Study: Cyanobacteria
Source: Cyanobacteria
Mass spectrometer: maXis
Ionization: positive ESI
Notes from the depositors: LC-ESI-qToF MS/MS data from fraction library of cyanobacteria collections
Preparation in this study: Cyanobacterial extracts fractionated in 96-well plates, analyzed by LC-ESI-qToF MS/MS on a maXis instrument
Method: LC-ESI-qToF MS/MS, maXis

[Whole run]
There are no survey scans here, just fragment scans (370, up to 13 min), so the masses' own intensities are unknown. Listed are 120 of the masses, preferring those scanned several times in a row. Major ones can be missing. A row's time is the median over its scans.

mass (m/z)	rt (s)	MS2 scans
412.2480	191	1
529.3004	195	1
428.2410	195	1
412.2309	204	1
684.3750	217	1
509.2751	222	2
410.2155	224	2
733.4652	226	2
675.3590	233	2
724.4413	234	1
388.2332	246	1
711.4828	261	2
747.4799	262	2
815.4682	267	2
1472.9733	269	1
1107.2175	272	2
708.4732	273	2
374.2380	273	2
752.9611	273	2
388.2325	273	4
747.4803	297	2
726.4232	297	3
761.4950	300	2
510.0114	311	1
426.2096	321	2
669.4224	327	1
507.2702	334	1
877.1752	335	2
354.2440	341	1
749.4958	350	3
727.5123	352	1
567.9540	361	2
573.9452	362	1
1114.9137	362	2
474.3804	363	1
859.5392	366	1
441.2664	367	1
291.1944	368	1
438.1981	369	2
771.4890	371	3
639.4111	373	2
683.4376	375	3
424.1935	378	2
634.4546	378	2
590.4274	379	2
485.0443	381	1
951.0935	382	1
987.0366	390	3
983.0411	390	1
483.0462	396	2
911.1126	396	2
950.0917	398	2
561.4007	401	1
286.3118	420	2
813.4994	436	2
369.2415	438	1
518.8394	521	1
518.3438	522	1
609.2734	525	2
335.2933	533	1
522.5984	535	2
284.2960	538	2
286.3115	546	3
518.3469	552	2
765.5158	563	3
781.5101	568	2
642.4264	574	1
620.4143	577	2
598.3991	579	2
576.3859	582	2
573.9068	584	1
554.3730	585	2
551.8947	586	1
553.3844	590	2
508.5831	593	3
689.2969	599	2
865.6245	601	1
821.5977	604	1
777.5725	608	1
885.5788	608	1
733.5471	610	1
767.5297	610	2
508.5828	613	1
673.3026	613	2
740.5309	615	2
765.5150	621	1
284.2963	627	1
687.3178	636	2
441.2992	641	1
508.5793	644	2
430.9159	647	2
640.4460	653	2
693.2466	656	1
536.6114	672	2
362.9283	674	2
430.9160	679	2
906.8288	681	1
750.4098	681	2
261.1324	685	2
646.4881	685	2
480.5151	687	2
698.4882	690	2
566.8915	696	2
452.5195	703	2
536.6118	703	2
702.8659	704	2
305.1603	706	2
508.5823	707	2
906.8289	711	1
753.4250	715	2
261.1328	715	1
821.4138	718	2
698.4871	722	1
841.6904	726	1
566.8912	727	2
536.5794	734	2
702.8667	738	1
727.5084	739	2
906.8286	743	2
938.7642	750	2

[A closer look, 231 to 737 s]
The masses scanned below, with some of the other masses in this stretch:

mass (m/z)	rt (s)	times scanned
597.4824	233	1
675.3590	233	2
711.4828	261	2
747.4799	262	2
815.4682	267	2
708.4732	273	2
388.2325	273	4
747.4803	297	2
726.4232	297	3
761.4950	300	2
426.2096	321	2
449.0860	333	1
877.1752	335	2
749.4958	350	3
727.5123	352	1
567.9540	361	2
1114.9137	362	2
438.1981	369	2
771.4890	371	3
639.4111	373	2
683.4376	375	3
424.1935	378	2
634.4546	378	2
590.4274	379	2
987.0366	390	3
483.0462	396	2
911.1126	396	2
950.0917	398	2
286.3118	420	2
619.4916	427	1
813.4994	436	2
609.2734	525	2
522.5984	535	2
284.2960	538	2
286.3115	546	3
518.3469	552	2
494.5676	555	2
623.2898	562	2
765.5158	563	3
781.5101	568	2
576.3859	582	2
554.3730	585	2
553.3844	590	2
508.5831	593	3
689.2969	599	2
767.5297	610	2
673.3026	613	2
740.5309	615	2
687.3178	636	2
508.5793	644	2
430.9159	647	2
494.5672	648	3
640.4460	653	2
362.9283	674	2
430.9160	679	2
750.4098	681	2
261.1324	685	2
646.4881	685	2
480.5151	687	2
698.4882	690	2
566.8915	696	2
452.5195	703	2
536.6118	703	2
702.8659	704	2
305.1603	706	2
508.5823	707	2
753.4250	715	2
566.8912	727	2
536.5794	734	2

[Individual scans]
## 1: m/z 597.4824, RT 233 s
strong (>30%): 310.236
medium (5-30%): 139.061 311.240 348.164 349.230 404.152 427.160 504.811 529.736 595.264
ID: Ion formula probably C32H66N2NaO6+. Another ion of the same compound would help confirm this.
Peaks: m/z 139.061 C4H11O5+; m/z 349.230 C16H33N2O6+

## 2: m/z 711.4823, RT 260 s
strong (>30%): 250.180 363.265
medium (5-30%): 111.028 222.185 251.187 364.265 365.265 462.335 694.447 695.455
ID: Ion formula probably C39H63N6O6+.
Peaks: m/z 222.185 C14H24NO+; m/z 250.180 C15H24NO2+; m/z 694.447 C39H60N5O6+ loss of NH3; m/z 695.455 C38H59N6O6+ loss of CH4

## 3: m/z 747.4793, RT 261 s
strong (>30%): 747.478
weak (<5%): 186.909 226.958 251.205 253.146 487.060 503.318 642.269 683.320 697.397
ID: Ion formula probably C40H64N6NaO6+. Another ion of the same compound would help confirm this.

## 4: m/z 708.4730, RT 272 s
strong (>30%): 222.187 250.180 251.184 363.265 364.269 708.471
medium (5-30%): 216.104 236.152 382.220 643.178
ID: Ion formula probably C40H62N5O6+. Another ion of the same compound would help confirm this.
Peaks: m/z 216.104 C13H14NO2+; m/z 222.187 C14H24NO+; m/z 236.152 C11H18N5O+; m/z 250.180 C15H24NO2+; m/z 708.471 precursor

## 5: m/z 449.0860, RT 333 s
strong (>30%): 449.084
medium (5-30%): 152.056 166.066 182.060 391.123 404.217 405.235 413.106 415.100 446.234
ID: Ion formula probably C20H24Cl2N2NaO2S+. Another ion of the same compound would help confirm this.
Peaks: m/z 391.123 C20H24ClN2O2S+ loss of ClNa; m/z 413.106 C20H23ClN2NaO2S+ loss of HCl; m/z 449.084 precursor

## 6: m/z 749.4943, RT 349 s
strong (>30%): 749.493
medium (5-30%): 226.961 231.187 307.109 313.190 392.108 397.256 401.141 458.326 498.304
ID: Likely formula C40H66N6O6 ([M+Na]+, ion C40H66N6NaO6+). Class: Carboxylic acids and derivatives. Another ion of the same compound would help confirm this.
Peaks: m/z 231.187 C15H23N2+; m/z 749.493 precursor

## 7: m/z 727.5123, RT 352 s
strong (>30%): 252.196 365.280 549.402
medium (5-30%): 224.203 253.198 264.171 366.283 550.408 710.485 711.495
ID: Comes out with scan 6, and the two masses fit one molecule, C40H66N6O6, as [M+Na]+ there and [M+H]+ here. That would make the ion C40H67N6O6+.
Structure candidates for C40H66N6O6 [M+H]+, most likely first: Almiramide C, C=CCCCCC(C)C(=O)N(C)C(C(=O)N(C)C(C(=O)NC(C(=O)N(C)C(C)C(=O)N(C)C(Cc1ccccc1)C(N)=O)C(C)C)C(C)C)C(C)C: 48%; none of these: 52%
Peaks: m/z 224.203 C14H26NO+; m/z 252.196 C15H26NO2+; m/z 710.485 C40H64N5O6+ loss of NH3

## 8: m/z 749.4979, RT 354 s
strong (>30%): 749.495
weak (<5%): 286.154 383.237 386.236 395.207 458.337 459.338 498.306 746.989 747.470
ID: Likely formula C40H66N6O6 ([M+Na]+, ion C40H66N6NaO6+). Class: Carboxylic acids and derivatives. Another ion of the same compound would help confirm this.

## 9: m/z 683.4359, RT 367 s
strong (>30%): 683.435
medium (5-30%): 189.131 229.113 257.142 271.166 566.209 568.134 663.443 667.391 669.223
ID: Ion formula probably C35H64NaO11+. Another ion of the same compound would help confirm this.

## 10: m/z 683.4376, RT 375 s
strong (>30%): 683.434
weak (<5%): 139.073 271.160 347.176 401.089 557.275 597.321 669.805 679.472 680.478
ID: Ion formula probably C35H64NaO11+. Another ion of the same compound would help confirm this.

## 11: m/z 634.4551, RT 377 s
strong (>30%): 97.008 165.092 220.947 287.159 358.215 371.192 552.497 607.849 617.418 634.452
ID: Ion formula probably C33H64NO10+. A better scan would help confirm this.

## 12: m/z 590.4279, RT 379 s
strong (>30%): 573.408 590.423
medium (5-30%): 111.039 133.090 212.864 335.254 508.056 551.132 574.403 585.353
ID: Ion formula probably C31H60NO9+. A better scan would help confirm this.

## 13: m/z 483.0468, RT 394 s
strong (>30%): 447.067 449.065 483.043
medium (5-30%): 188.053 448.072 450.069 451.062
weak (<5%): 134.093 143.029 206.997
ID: Tentatively Barbamide, COC(=CC(=O)N(C)C(Cc1ccccc1)c1nccs1)CC(C)C(Cl)(Cl)Cl (C20H23Cl3N2O2S, [M+Na]+).
Structure candidates for C20H23Cl3N2O2S [M+Na]+, most likely first: Barbamide, COC(=CC(=O)N(C)C(Cc1ccccc1)c1nccs1)CC(C)C(Cl)(Cl)Cl: 60%; none of these: 40%
Peaks: m/z 134.093 C7H13NNa+; m/z 143.029 C5H7N2OS+; m/z 188.053 C11H10NS+; m/z 447.067 C20H22Cl2N2NaO2S+ loss of HCl; m/z 483.043 precursor

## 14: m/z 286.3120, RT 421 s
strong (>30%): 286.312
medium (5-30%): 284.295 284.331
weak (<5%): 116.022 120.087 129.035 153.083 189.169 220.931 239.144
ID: Ion formula probably C18H40NO+. A better scan would help confirm this.

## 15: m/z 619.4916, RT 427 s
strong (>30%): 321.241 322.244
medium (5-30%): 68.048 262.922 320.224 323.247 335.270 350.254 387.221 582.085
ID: Ion formula probably C36H68NaO6+. A better scan would help confirm this.

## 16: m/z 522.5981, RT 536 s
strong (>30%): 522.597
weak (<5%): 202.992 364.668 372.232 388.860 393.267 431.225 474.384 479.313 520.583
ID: Ion formula probably C36H76N+. A better scan would help confirm this.

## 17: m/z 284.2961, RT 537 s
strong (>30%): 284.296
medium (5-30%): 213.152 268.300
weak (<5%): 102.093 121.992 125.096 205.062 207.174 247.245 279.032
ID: Ion formula probably C18H38NO+. A better scan would help confirm this.

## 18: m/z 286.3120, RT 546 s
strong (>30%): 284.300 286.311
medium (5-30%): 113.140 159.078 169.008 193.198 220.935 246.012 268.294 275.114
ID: Ion formula probably C18H40NO+. A better scan would help confirm this.

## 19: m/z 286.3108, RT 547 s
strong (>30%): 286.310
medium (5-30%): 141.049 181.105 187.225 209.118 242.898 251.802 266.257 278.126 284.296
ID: Composition C18H40NO+; not identified further. A better scan would help confirm this.

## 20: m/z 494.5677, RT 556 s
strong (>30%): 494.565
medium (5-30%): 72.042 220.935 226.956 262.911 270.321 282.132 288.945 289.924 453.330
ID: Ion formula probably C34H72N+. A better scan would help confirm this.

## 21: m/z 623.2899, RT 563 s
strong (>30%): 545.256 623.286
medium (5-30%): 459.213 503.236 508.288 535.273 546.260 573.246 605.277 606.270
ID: Likely formula C36H38N4O6 ([M+H]+, ion C36H39N4O6+). A better scan would help confirm this.
Peaks: m/z 503.236 C33H31N2O3+ loss of C3H8N2O3; m/z 508.288 C34H38NO3+ loss of C2HN3O3; m/z 535.273 C33H35N4O3+ loss of C3H4O3; m/z 545.256 C34H33N4O3+ loss of C2H6O3; m/z 573.246 C35H33N4O4+; m/z 605.277 C36H37N4O5+ loss of H2O; m/z 623.286 precursor

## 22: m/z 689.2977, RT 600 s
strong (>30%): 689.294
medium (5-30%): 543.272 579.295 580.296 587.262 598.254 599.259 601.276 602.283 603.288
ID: Likely formula C38H42N4O7 ([M+Na]+, ion C38H42N4NaO7+). Another ion of the same compound would help confirm this.

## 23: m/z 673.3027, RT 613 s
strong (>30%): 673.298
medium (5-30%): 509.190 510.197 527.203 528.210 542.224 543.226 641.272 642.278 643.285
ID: Likely formula C38H42N4O6 ([M+Na]+, ion C38H42N4NaO6+). A better scan would help confirm this.
Peaks: m/z 641.272 C37H38N4NaO5+ loss of CH4O; m/z 643.285 C37H40N4NaO5+ loss of CH2O; m/z 673.298 precursor

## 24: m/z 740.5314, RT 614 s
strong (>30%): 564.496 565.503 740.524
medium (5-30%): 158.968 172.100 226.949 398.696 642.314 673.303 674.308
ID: Ion formula probably C39H75NNaO10+. Another ion of the same compound would help confirm this.

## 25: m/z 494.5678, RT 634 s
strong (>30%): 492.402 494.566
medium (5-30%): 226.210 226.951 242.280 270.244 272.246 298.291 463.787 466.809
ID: Ion formula probably C34H72N+. A better scan would help confirm this.

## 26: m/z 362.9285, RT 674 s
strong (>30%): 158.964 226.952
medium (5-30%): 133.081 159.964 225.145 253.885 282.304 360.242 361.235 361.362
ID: Likely salt cluster ion. A better scan would help confirm this.

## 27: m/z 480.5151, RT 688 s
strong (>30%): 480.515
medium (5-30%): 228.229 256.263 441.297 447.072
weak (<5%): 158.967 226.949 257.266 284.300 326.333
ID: Ion formula probably C32H66NO+. A better scan would help confirm this.

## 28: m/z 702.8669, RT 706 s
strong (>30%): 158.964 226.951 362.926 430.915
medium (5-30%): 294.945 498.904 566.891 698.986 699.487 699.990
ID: Likely salt cluster ion.

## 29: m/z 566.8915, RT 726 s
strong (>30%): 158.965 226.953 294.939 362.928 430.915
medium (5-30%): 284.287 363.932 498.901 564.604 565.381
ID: Likely salt cluster ion.

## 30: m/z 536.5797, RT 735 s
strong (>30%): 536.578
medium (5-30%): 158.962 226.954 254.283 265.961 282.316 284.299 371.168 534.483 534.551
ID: Ion formula probably C36H74NO+. A better scan would help confirm this.

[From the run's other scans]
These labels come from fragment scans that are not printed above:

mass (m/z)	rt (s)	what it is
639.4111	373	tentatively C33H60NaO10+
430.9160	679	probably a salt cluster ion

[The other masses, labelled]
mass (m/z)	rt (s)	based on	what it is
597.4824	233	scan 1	tentatively C32H66N2NaO6+
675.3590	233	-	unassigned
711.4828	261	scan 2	tentatively C39H63N6O6+
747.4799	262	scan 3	tentatively C40H64N6NaO6+
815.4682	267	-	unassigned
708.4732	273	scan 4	tentatively C40H62N5O6+
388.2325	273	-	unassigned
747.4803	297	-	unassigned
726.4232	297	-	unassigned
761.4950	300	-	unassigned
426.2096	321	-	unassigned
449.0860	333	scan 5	tentatively C20H24Cl2N2NaO2S+
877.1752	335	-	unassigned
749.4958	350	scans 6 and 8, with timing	probably [M+Na]+ of the molecule that gives 727.5123 (C40H66N6O6)
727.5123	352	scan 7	probably C40H66N6O6 [M+H]+
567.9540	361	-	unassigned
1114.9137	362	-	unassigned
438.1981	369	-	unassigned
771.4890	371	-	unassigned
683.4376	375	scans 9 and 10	tentatively C35H64NaO11+
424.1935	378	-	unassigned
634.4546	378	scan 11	tentatively C33H64NO10+
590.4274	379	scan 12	tentatively C31H60NO9+
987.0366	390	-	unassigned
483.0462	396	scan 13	tentatively Barbamide, C20H23Cl3N2O2S [M+Na]+
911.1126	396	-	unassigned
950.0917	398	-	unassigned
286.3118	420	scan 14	tentatively C18H40NO+
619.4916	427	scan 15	tentatively C36H68NaO6+
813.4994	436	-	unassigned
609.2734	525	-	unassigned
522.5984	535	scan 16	tentatively C36H76N+
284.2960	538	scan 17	tentatively C18H38NO+
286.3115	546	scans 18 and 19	tentatively C18H40NO+
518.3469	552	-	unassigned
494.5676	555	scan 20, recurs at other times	tentatively C34H72N+ (perhaps background, or a peak's tail)
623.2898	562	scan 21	probably C36H38N4O6 [M+H]+
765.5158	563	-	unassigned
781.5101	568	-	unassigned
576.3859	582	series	likely an ethoxylated polymer, one of a series 44.026 Da apart in neutral mass
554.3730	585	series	likely an ethoxylated polymer, one of a series 44.026 Da apart in neutral mass
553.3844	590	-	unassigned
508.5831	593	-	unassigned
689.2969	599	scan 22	probably C38H42N4O7 [M+Na]+
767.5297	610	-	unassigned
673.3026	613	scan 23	probably C38H42N4O6 [M+Na]+
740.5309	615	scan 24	tentatively C39H75NNaO10+
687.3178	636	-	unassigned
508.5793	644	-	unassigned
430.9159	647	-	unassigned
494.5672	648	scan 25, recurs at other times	tentatively C34H72N+ (perhaps background, or a peak's tail)
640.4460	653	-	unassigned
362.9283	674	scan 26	probably a salt cluster ion
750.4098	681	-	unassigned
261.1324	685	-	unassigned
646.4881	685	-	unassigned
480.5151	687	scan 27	tentatively C32H66NO+
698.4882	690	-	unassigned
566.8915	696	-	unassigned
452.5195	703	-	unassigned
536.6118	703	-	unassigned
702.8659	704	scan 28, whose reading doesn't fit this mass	unassigned
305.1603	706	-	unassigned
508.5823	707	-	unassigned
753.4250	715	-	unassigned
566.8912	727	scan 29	probably a salt cluster ion
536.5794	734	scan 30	tentatively C36H74NO+

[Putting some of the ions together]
- At 352 s, 2 masses probably come from one molecule, C40H66N6O6: 727.5123 [M+H]+ and 749.4958 [M+Na]+.